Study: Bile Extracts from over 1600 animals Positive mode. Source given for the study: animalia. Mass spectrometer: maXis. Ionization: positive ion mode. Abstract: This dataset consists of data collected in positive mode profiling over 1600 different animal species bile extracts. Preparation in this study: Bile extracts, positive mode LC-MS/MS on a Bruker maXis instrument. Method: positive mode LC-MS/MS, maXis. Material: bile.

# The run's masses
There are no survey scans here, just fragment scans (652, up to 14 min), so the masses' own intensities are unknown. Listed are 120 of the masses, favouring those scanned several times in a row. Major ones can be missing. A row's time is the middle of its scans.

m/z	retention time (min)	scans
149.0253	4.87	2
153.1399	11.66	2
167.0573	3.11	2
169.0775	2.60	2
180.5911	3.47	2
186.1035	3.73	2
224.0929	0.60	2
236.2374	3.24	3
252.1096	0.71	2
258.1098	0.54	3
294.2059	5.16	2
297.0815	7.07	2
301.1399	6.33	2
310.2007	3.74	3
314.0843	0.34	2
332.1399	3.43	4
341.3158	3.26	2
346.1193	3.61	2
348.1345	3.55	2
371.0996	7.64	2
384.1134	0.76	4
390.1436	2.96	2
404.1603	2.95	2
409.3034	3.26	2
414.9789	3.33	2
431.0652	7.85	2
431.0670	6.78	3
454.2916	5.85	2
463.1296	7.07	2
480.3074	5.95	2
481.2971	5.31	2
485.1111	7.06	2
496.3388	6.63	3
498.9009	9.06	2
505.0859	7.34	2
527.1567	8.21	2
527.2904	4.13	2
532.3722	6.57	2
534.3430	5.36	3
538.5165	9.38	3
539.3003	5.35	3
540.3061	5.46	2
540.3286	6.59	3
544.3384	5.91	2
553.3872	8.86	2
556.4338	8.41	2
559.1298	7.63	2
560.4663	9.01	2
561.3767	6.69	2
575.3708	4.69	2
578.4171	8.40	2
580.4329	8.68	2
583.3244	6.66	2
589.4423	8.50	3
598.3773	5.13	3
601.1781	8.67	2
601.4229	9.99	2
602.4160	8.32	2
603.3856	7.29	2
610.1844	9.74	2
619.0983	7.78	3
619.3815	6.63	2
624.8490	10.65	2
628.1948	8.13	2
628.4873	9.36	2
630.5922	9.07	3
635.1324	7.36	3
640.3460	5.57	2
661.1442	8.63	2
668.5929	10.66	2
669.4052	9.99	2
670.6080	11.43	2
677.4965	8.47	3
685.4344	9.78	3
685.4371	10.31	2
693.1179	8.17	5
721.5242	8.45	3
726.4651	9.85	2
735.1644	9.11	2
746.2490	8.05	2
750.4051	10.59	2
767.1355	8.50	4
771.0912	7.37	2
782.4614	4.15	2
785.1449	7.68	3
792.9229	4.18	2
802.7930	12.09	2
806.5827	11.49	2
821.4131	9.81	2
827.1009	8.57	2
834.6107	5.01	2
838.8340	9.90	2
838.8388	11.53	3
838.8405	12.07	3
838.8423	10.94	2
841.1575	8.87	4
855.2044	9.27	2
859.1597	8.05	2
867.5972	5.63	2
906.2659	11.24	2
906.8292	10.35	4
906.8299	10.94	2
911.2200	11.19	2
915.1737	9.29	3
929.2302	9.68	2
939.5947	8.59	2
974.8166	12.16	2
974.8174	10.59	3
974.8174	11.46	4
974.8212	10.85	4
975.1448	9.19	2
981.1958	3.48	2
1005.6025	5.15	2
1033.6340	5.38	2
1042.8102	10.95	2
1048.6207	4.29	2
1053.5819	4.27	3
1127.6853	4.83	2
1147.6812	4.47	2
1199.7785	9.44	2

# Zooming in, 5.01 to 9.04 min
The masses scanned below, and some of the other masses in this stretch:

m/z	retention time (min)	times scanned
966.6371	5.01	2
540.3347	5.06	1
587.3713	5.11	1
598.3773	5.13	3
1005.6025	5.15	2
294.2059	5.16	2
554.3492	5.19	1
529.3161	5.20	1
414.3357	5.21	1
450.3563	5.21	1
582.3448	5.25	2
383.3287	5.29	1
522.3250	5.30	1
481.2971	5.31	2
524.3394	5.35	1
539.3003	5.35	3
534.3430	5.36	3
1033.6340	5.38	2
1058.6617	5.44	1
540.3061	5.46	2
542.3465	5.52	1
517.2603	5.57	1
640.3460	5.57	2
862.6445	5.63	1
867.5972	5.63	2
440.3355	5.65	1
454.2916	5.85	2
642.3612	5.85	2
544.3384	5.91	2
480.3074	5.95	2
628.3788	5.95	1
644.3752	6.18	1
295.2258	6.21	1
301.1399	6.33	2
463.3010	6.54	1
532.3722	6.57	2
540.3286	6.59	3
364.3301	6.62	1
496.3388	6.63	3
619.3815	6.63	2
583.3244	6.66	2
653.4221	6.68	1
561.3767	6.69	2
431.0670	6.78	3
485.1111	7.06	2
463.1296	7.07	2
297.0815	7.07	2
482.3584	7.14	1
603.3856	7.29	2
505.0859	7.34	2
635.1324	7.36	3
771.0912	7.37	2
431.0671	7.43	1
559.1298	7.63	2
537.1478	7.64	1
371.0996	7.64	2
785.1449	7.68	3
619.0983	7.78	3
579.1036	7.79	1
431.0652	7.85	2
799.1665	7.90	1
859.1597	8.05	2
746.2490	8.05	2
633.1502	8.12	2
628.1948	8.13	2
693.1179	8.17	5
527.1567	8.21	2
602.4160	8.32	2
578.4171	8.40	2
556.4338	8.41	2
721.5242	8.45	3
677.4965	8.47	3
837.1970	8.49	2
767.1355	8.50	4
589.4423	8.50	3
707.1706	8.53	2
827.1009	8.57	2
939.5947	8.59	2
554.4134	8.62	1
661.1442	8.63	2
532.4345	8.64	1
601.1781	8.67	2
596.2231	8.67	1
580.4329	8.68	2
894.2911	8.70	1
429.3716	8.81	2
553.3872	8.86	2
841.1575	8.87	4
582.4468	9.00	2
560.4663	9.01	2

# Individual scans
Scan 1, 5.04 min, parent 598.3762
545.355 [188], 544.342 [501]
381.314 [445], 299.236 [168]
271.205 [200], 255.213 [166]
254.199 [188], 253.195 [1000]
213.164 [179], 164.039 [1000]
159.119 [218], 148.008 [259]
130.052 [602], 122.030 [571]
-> Mass differences fit 3 H2O to 544.342. No confident formula. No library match.

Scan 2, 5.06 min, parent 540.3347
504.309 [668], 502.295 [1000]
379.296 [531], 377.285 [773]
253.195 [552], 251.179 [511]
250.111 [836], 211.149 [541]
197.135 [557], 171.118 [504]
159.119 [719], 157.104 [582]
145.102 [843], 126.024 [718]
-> Composition C29H50NO6S+; not identified further.
Assigned peaks:
- 145.102 C11H13+
- 157.104 C9H17S+
- 159.119 C9H19S+
- 171.118 C13H15+
- 197.135 C12H21S+
- 211.149 C16H19+
- 250.111 C10H20NO4S+
- 251.179 C19H23+
- 253.195 C19H25+
- 379.296 C27H39O+
- 504.309 C29H46NO4S+ loss of 2 H2O

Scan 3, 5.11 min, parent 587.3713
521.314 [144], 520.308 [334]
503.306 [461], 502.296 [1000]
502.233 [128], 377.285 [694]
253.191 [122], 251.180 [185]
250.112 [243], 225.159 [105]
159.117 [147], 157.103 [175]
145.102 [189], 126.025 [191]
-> Ion formula probably C30H55N2O7S+. Another ion of the same compound would help confirm this.
Assigned peaks:
- 145.102 C11H13+
- 157.103 C9H17S+
- 159.117 C12H15+
- 225.159 C12H21N2O2+
- 250.112 C10H20NO4S+
- 253.191 C14H25N2O2+
- 502.296 C29H44NO4S+
- 520.308 C29H46NO5S+

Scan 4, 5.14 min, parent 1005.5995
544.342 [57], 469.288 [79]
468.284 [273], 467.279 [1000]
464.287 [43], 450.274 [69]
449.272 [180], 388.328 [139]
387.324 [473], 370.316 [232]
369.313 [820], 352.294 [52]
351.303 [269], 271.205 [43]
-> Likely formula C26H46O7S ([2M+H]+, ion C52H93O14S2+). Likely class: Steroids and steroid derivatives. Another ion of the same compound would help confirm this.
Assigned peaks:
- 271.205 C19H27O+
- 351.303 C26H39+
- 369.313 C26H41O+
- 387.324 C26H43O2+

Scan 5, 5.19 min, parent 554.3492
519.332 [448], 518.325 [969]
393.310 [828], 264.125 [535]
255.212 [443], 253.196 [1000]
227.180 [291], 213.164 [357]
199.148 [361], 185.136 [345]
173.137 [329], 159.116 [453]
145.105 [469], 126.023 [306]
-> Ion formula probably C30H52NO6S+.
Assigned peaks:
- 145.105 C8H17S+
- 159.116 C12H15+
- 173.137 C10H21S+
- 185.136 C11H21S+
- 199.148 C15H19+
- 213.164 C16H21+
- 227.180 C17H23+
- 518.325 C30H48NO4S+ loss of 2 H2O

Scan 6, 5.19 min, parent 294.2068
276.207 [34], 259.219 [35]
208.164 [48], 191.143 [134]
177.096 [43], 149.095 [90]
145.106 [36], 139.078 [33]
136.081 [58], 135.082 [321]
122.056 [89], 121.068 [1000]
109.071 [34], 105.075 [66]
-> Ion formula probably C17H28NO3+. Possibly formed in the source. Much of the strong signal is not assigned to this ion.

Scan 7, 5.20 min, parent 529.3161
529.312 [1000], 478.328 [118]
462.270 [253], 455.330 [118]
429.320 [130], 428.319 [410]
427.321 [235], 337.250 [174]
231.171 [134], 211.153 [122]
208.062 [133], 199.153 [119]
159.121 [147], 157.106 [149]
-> No confident formula. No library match.

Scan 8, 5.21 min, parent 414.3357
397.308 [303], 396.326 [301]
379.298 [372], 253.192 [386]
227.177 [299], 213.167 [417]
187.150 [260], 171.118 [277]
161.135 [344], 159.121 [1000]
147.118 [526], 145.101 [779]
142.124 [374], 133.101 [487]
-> Ion formula probably C27H44NO2+. Another ion of the same compound would help confirm this.

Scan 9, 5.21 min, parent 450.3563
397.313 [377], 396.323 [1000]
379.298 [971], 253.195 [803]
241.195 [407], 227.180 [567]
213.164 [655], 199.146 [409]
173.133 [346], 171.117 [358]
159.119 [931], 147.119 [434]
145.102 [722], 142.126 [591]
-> Composition C27H48NO4+; not identified further.
Assigned peaks:
- 145.102 C11H13+
- 171.117 C13H15+
- 173.133 C13H17+
- 199.146 C15H19+
- 213.164 C16H21+
- 227.180 C17H23+
- 241.195 C18H25+
- 379.298 C27H39O+
- 397.313 C27H41O2+ loss of 2 H2O + NH3

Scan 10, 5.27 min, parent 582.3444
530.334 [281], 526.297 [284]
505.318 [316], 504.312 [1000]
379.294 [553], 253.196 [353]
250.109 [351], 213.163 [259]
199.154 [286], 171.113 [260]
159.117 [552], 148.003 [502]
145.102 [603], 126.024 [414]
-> Ion formula probably C29H53NNaO7S+. Another ion of the same compound would help confirm this.
Assigned peaks:
- 145.102 C11H13+
- 159.117 C12H15+

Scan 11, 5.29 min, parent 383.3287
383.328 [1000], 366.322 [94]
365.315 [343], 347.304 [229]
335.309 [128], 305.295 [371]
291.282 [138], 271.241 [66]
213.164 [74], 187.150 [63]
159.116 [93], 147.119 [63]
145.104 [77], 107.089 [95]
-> Ion formula probably C27H43O+. Possibly formed in the source.

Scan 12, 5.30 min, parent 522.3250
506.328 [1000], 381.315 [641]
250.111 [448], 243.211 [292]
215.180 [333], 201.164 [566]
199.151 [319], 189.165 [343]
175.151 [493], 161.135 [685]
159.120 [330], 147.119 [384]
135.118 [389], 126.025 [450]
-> Ion formula probably C29H48NO5S+.
Assigned peaks:
- 147.119 C8H19S+
- 159.120 C9H19S+
- 161.135 C9H21S+
- 175.151 C10H23S+
- 189.165 C14H21+
- 199.151 C12H23S+
- 201.164 C15H21+
- 215.180 C16H23+
- 243.211 C18H27+
- 250.111 C10H20NO4S+

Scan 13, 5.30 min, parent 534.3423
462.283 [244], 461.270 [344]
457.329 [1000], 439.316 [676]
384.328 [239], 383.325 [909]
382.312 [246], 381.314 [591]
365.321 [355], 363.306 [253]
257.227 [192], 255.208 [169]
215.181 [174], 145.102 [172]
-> Composition C27H52NO7S+; not identified further. A better scan would help confirm this.

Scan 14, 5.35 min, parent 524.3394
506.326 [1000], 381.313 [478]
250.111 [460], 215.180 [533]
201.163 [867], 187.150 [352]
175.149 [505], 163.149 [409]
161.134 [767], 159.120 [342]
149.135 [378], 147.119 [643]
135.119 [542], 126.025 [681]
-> [M+H-H2O]+ of C29H51NO6S; a weak lead is 3alpha,7alpha-dihydroxy-5beta-cholestan-26-oyl taurine, CC(CCCC(C)C1CCC2C3C(O)CC4CC(O)CCC4(C)C3CCC12C)C(=O)NCCS(=O)(=O)O or something close to it. Likely class: Steroids and steroid derivatives.
Assigned peaks:
- 147.119 C8H19S+
- 159.120 C9H19S+
- 161.134 C9H21S+
- 163.149 C12H19+
- 175.149 C13H19+
- 187.150 C11H23S+
- 201.163 C15H21+
- 215.180 C16H23+
- 250.111 C10H20NO4S+
- 381.313 C27H41O+
- 506.326 C29H48NO4S+ loss of H2O
Candidates for C29H51NO6S [M+H-H2O]+, with the chance of each:
- 3alpha,7alpha-dihydroxy-5beta-cholestan-26-oyl taurine, CC(CCCC(C)C1CCC2C3C(O)CC4CC(O)CCC4(C)C3CCC12C)C(=O)NCCS(=O)(=O)O: 0.41
- none of these: 0.59

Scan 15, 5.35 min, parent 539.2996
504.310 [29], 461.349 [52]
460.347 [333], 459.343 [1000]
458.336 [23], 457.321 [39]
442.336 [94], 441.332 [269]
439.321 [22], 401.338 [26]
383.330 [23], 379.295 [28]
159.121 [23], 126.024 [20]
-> Likely formula C27H48O7S ([M+Na]+, ion C27H48NaO7S+).
Assigned peaks:
- 441.332 C27H46NaO3+ loss of H2O4S
- 459.343 C27H48NaO4+ loss of SO3

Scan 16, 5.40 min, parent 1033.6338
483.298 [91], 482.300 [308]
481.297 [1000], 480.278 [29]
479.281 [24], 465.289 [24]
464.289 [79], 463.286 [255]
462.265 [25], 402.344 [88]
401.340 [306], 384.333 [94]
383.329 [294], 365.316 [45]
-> Ion formula probably C54H97O14S2+. Likely class: Steroids and steroid derivatives.
Assigned peaks:
- 365.316 C27H41+
- 383.329 C27H43O+
- 401.340 C27H45O2+

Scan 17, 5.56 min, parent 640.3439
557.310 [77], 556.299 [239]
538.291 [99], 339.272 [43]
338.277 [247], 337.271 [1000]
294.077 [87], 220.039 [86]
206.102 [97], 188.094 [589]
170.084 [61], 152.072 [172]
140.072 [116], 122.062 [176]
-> Likely formula C29H54NO12P ([M+H]+, ion C29H55NO12P+). Likely class: Glycerophospholipids.
Assigned peaks:
- 140.072 C7H10NO2+
- 206.102 C8H16NO5+
- 294.077 C17H12NO4+
- 337.271 C21H37O3+
- 538.291 C28H45NO7P+
- 556.299 C28H47NO8P+
- 557.310 C25H50O11P+ loss of C4H5NO
Candidates for C29H54NO12P [M+H]+, with the chance of each:
- CCCCCC=CCC=CCCCCCCCC(=O)OCC(O)COP(=O)(O)OCCNCC1(O)OCC(O)C(O)C1O: 0.44
- CCCCCC=CCC=CCCCCCCCC(=O)OC(CO)COP(=O)(O)OCCNCC1(O)OCC(O)C(O)C1O: 0.27
- Hexosyl LPE 18:2, CCCCCC=CCC=CCCCCCCCC(=O)OC(CO)COP(=O)(O)OCCNC1OC(CO)C(O)C(O)C1O: 0.06
- none of these: 0.23

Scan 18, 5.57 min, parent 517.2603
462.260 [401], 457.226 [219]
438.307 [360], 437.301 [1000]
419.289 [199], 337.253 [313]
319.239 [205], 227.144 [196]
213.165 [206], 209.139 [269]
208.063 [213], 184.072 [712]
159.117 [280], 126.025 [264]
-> Small ions: 159.117 C12H15+. No confident formula. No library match.

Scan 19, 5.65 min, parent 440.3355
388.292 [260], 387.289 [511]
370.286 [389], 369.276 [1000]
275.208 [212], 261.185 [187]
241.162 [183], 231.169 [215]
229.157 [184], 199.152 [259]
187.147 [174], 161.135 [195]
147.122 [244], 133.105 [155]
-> Composition C25H46NO5+; not identified further.
Assigned peaks:
- 187.147 C14H19+
- 229.157 C16H21O+
- 369.276 C25H37O2+
- 387.289 C25H39O3+ loss of 2 H2O + NH3

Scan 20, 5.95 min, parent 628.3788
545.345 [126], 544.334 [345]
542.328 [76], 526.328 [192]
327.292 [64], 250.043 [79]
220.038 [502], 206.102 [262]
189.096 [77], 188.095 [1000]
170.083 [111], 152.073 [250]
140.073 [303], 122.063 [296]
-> Ion formula probably C29H59NO11P+. Another ion of the same compound would help confirm this.
Assigned peaks:
- 206.102 C8H16NO5+
- 526.328 C28H49NO6P+
- 544.334 C28H51NO7P+
- 545.345 C25H54O10P+ loss of C4H5NO

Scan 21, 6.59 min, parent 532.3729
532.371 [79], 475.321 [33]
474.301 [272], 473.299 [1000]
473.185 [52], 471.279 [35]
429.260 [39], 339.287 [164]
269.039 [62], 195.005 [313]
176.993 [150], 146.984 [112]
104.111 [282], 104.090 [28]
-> A weak lead: LPC O-18:0, C26H56NO6P, [M+Na]+.
Assigned peaks:
- 146.984 C4H4O4P+
- 473.299 C23H47NaO6P+ loss of C3H9N
- 532.371 C26H56NNaO6P+ (precursor)

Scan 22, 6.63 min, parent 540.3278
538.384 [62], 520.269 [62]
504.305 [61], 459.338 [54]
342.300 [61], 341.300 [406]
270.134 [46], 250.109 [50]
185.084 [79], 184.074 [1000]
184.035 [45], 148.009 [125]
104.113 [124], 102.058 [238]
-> Ion formula probably C25H51NO9P+. A better scan would help confirm this.
Assigned peaks:
- 184.035 C4H11NO5P+
- 250.109 C13H16NO4+
- 270.134 C13H20NO5+
- 504.305 C25H47NO7P+ loss of 2 H2O
Candidates for C25H50NO9P [M+H]+, with the chance of each:
- CCCCCCCCCCCCCCCCCC(=O)OCC(O)COP(=O)(O)OCC(NC)C(=O)O: 0.26
- CCCCCCCCCCCCCCCCCC(=O)OCC(O)COP(=O)(O)OCC(N)C(=O)OC: 0.16
- CCCCCCCCCCCCCCCCCC(=O)OCC(O)COP(=O)(O)OC(C)C(N)C(=O)O: 0.15
- none of these: 0.43

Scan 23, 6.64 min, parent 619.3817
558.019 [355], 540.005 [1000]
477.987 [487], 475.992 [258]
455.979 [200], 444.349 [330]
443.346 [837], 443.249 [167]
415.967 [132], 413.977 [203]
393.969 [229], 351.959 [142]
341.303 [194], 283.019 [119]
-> Ion formula probably C33H56NaO9+. Much of the strong signal is not assigned to this ion.

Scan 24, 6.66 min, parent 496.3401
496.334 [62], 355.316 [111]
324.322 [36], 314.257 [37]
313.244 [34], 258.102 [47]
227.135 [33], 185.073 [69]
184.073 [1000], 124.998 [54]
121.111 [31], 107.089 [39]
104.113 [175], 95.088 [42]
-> Composition C24H51NO7P+; not identified further. A better scan would help confirm this.
Assigned peaks:
- 124.998 C2H6O4P+
- 184.073 C5H15NO4P+
- 496.334 C24H51NO7P+ (precursor)

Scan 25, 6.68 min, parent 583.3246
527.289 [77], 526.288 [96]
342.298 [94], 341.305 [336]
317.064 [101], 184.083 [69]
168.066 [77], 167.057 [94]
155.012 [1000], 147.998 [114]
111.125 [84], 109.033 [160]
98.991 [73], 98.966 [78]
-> Probably LPI 18:0, C27H53O12P, as [M+H-H2O]+. A better scan would help confirm this.
Assigned peaks:
- 341.305 C21H41O3+

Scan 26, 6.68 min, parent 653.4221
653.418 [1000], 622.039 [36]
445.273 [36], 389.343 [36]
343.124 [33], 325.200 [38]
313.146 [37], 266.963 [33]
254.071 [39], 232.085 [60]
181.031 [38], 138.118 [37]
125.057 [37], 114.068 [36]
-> Likely formula C34H62O10 ([M+Na]+, ion C34H62NaO10+). Another ion of the same compound would help confirm this.
Assigned peaks:
- 125.057 C5H10NaO2+
- 313.146 C12H25O9+
- 389.343 C26H45O2+
- 445.273 C21H42NaO8+
- 653.418 C34H62NaO10+ (precursor)

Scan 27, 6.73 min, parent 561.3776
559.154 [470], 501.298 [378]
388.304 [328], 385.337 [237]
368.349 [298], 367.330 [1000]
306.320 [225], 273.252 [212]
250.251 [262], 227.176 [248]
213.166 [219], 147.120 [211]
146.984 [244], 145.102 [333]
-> Ion formula probably C33H53O7+. A better scan would help confirm this. Much of the strong signal is not assigned to this ion.

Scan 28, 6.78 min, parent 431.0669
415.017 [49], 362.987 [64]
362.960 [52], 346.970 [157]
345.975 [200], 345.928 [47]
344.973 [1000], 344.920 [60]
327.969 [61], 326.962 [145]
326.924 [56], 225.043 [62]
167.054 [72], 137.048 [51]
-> Likely inorganic or metal-containing ion.

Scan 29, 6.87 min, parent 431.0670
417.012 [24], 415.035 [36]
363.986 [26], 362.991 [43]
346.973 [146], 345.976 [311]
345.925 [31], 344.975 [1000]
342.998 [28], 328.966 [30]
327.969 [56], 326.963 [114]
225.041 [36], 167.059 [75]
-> Likely inorganic or metal-containing ion.

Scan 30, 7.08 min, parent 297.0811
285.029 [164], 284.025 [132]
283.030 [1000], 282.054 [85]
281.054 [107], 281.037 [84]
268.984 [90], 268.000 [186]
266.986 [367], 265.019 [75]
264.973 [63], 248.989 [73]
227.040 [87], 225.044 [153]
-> Ion formula probably C14H12F3N2O2+. A better scan would help confirm this. Much of the strong signal is not assigned to this ion.

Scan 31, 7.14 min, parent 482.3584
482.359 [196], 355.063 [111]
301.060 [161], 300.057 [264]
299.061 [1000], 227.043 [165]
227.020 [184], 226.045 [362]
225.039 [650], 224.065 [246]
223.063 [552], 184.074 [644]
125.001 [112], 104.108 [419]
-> Composition C24H53NO6P+; not identified further. A better scan would help confirm this.

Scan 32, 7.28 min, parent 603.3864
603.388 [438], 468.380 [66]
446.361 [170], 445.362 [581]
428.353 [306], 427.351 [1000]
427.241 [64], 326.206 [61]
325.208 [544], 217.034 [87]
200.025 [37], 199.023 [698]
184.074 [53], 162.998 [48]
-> Likely formula C33H56O8 ([M+Na]+, ion C33H56NaO8+). A better scan would help confirm this.
Assigned peaks:
- 199.023 C8H7O6+
- 217.034 C8H9O7+
- 427.241 C24H36NaO5+
- 427.351 C27H48NaO2+
- 445.362 C27H50NaO3+
- 603.388 C33H56NaO8+ (precursor)

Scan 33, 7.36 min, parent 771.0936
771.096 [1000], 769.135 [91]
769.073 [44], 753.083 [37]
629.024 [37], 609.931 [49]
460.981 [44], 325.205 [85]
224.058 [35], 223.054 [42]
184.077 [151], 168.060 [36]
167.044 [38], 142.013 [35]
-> Mass differences fit H2O to 753.083. Small ions: 142.013 C5H4NO4+. No confident formula. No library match.

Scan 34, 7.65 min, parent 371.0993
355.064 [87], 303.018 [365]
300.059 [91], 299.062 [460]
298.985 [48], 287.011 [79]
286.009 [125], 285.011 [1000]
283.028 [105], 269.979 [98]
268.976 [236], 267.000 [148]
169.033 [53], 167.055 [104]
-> Likely siloxane background ion.

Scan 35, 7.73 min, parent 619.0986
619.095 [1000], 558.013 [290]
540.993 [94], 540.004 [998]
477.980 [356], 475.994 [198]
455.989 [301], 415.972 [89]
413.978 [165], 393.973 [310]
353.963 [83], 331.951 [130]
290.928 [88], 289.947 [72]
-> Likely inorganic or metal-containing ion.

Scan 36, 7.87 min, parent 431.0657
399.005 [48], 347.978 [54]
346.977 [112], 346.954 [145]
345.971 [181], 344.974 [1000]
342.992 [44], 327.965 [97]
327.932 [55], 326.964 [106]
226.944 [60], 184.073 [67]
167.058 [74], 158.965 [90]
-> Likely inorganic or metal-containing ion.

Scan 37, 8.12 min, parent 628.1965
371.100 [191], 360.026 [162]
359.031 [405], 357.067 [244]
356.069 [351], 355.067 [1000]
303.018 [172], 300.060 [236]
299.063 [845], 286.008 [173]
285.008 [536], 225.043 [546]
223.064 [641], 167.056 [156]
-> Likely siloxane background ion.

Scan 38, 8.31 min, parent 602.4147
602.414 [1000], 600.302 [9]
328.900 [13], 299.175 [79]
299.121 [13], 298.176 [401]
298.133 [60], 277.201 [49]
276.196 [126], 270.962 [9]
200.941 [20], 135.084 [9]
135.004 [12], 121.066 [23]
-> Candidate ion formulas, none certain: C30H62NNaO7P+, score 0.58; C34H56N3O6+, score 0.12. The first would be C30H62NO7P as [M+Na]+. Under C30H62NNaO7P+: fragment formulas: 276.196 C17H26NO2+, 121.066 C8H9O+. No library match.

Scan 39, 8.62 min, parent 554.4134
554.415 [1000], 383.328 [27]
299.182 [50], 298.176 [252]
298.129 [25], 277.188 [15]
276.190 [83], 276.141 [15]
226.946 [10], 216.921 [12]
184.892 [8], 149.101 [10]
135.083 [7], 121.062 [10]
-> Likely formula C33H57NO4 ([M+Na]+, ion C33H57NNaO4+).
Assigned peaks:
- 276.190 C15H27NNaO2+
- 298.176 C17H25NNaO2+
- 554.415 C33H57NNaO4+ (precursor)

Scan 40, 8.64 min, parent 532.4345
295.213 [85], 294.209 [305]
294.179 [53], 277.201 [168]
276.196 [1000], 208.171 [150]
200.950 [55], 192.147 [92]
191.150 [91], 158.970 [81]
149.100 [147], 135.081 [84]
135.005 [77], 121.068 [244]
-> Appears at about the same time as scan 39, and together they fit one molecule, C33H57NO4, as [M+Na]+ there and [M+H]+ here. The ion is then C33H58NO4+.
Assigned peaks:
- 135.081 C9H11O+
- 208.171 C13H22NO+
- 276.196 C17H26NO2+

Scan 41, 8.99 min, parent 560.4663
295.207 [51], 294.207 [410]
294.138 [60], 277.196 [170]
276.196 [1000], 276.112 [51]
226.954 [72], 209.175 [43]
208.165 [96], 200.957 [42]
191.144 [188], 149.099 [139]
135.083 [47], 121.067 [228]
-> Likely formula C35H61NO4 ([M+H]+, ion C35H62NO4+). Another ion of the same compound would help confirm this.
Assigned peaks:
- 191.144 C13H19O+
- 276.196 C17H26NO2+
- 294.207 C17H28NO3+
- 295.207 C21H27O+

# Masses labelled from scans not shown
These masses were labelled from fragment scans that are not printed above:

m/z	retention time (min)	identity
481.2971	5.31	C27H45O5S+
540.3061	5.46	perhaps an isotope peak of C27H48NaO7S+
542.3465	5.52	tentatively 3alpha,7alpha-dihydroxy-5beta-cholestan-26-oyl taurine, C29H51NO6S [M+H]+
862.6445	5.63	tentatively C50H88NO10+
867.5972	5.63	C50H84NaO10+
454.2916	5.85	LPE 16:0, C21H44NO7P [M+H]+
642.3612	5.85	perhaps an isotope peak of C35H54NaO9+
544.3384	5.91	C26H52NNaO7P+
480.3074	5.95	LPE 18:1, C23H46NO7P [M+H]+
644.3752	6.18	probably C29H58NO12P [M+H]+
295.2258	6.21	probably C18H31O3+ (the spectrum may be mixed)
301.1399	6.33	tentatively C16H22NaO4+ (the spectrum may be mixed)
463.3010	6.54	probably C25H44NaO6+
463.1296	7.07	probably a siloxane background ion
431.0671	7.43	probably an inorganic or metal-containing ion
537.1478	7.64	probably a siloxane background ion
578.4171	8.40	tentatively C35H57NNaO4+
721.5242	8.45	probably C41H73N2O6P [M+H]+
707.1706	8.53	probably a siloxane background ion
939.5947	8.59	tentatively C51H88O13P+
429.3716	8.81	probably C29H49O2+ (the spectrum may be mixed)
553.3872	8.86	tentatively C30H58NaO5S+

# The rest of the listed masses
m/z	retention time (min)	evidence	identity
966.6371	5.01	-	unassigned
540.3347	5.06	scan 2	C29H50NO6S+
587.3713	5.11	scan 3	tentatively C30H55N2O7S+
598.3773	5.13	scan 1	unassigned
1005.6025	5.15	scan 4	probably C26H46O7S [2M+H]+
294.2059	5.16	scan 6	tentatively C17H28NO3+ (the spectrum may be mixed)
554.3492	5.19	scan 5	tentatively C30H52NO6S+
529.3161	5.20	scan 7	unassigned
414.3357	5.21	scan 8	tentatively C27H44NO2+
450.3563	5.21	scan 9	C27H48NO4+
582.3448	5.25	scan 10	tentatively C29H53NNaO7S+
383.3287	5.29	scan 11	tentatively C27H43O+
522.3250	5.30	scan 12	tentatively C29H48NO5S+
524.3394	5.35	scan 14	tentatively 3alpha,7alpha-dihydroxy-5beta-cholestan-26-oyl taurine or an isomer, C29H51NO6S [M+H-H2O]+
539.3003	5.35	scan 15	probably C27H48O7S [M+Na]+
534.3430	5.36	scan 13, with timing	probably [M+NH4]+ of the molecule that gives 539.3003 (C27H48O7S)
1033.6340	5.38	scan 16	tentatively C54H97O14S2+
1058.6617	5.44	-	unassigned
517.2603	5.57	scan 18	unassigned
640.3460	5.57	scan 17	probably C29H54NO12P [M+H]+
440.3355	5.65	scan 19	C25H46NO5+
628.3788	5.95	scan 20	tentatively C29H59NO11P+
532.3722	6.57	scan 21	tentatively LPC O-18:0, C26H56NO6P [M+Na]+
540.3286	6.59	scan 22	tentatively C25H51NO9P+
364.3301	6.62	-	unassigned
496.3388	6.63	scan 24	probably C24H51NO7P+
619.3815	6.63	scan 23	tentatively C33H56NaO9+ (the spectrum may be mixed)
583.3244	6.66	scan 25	likely LPI 18:0, C27H53O12P [M+H-H2O]+
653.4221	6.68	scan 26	probably C34H62O10 [M+Na]+
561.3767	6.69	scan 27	tentatively C33H53O7+ (the spectrum may be mixed)
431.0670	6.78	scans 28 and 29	probably an inorganic or metal-containing ion
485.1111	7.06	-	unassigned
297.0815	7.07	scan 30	tentatively C14H12F3N2O2+ (the spectrum may be mixed)
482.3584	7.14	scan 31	probably C24H53NO6P+
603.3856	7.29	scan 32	probably C33H56O8 [M+Na]+
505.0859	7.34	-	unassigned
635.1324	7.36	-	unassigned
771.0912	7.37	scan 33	unassigned
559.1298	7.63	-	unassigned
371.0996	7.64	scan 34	probably a siloxane background ion
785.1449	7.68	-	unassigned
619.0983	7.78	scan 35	probably an inorganic or metal-containing ion
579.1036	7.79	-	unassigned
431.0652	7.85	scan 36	probably an inorganic or metal-containing ion
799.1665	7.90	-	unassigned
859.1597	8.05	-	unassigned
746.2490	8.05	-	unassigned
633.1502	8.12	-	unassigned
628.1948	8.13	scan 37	probably a siloxane background ion
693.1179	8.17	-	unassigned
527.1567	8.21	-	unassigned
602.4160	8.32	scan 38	unassigned
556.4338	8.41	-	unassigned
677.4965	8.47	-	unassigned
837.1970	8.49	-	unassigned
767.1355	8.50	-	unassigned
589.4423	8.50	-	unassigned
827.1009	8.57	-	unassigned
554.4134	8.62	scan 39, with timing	probably [M+Na]+ of the molecule that gives 532.4345 (C33H57NO4)
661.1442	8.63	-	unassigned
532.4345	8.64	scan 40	probably C33H57NO4 [M+H]+
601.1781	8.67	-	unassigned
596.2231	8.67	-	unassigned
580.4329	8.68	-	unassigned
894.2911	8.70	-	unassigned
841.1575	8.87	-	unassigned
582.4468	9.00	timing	probably [M+Na]+ of the molecule that gives 560.4663 (C35H61NO4)
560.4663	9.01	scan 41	probably C35H61NO4 [M+H]+

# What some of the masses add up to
- At 5.35 min, 2 masses probably come from one molecule, C27H48O7S: 539.3003 [M+Na]+ and 534.3430 [M+NH4]+.
- At 8.64 min, 2 masses probably come from one molecule, C33H57NO4: 532.4345 [M+H]+ and 554.4134 [M+Na]+.
- At 9.01 min, 2 masses probably come from one molecule, C35H61NO4: 560.4663 [M+H]+ and 582.4468 [M+Na]+.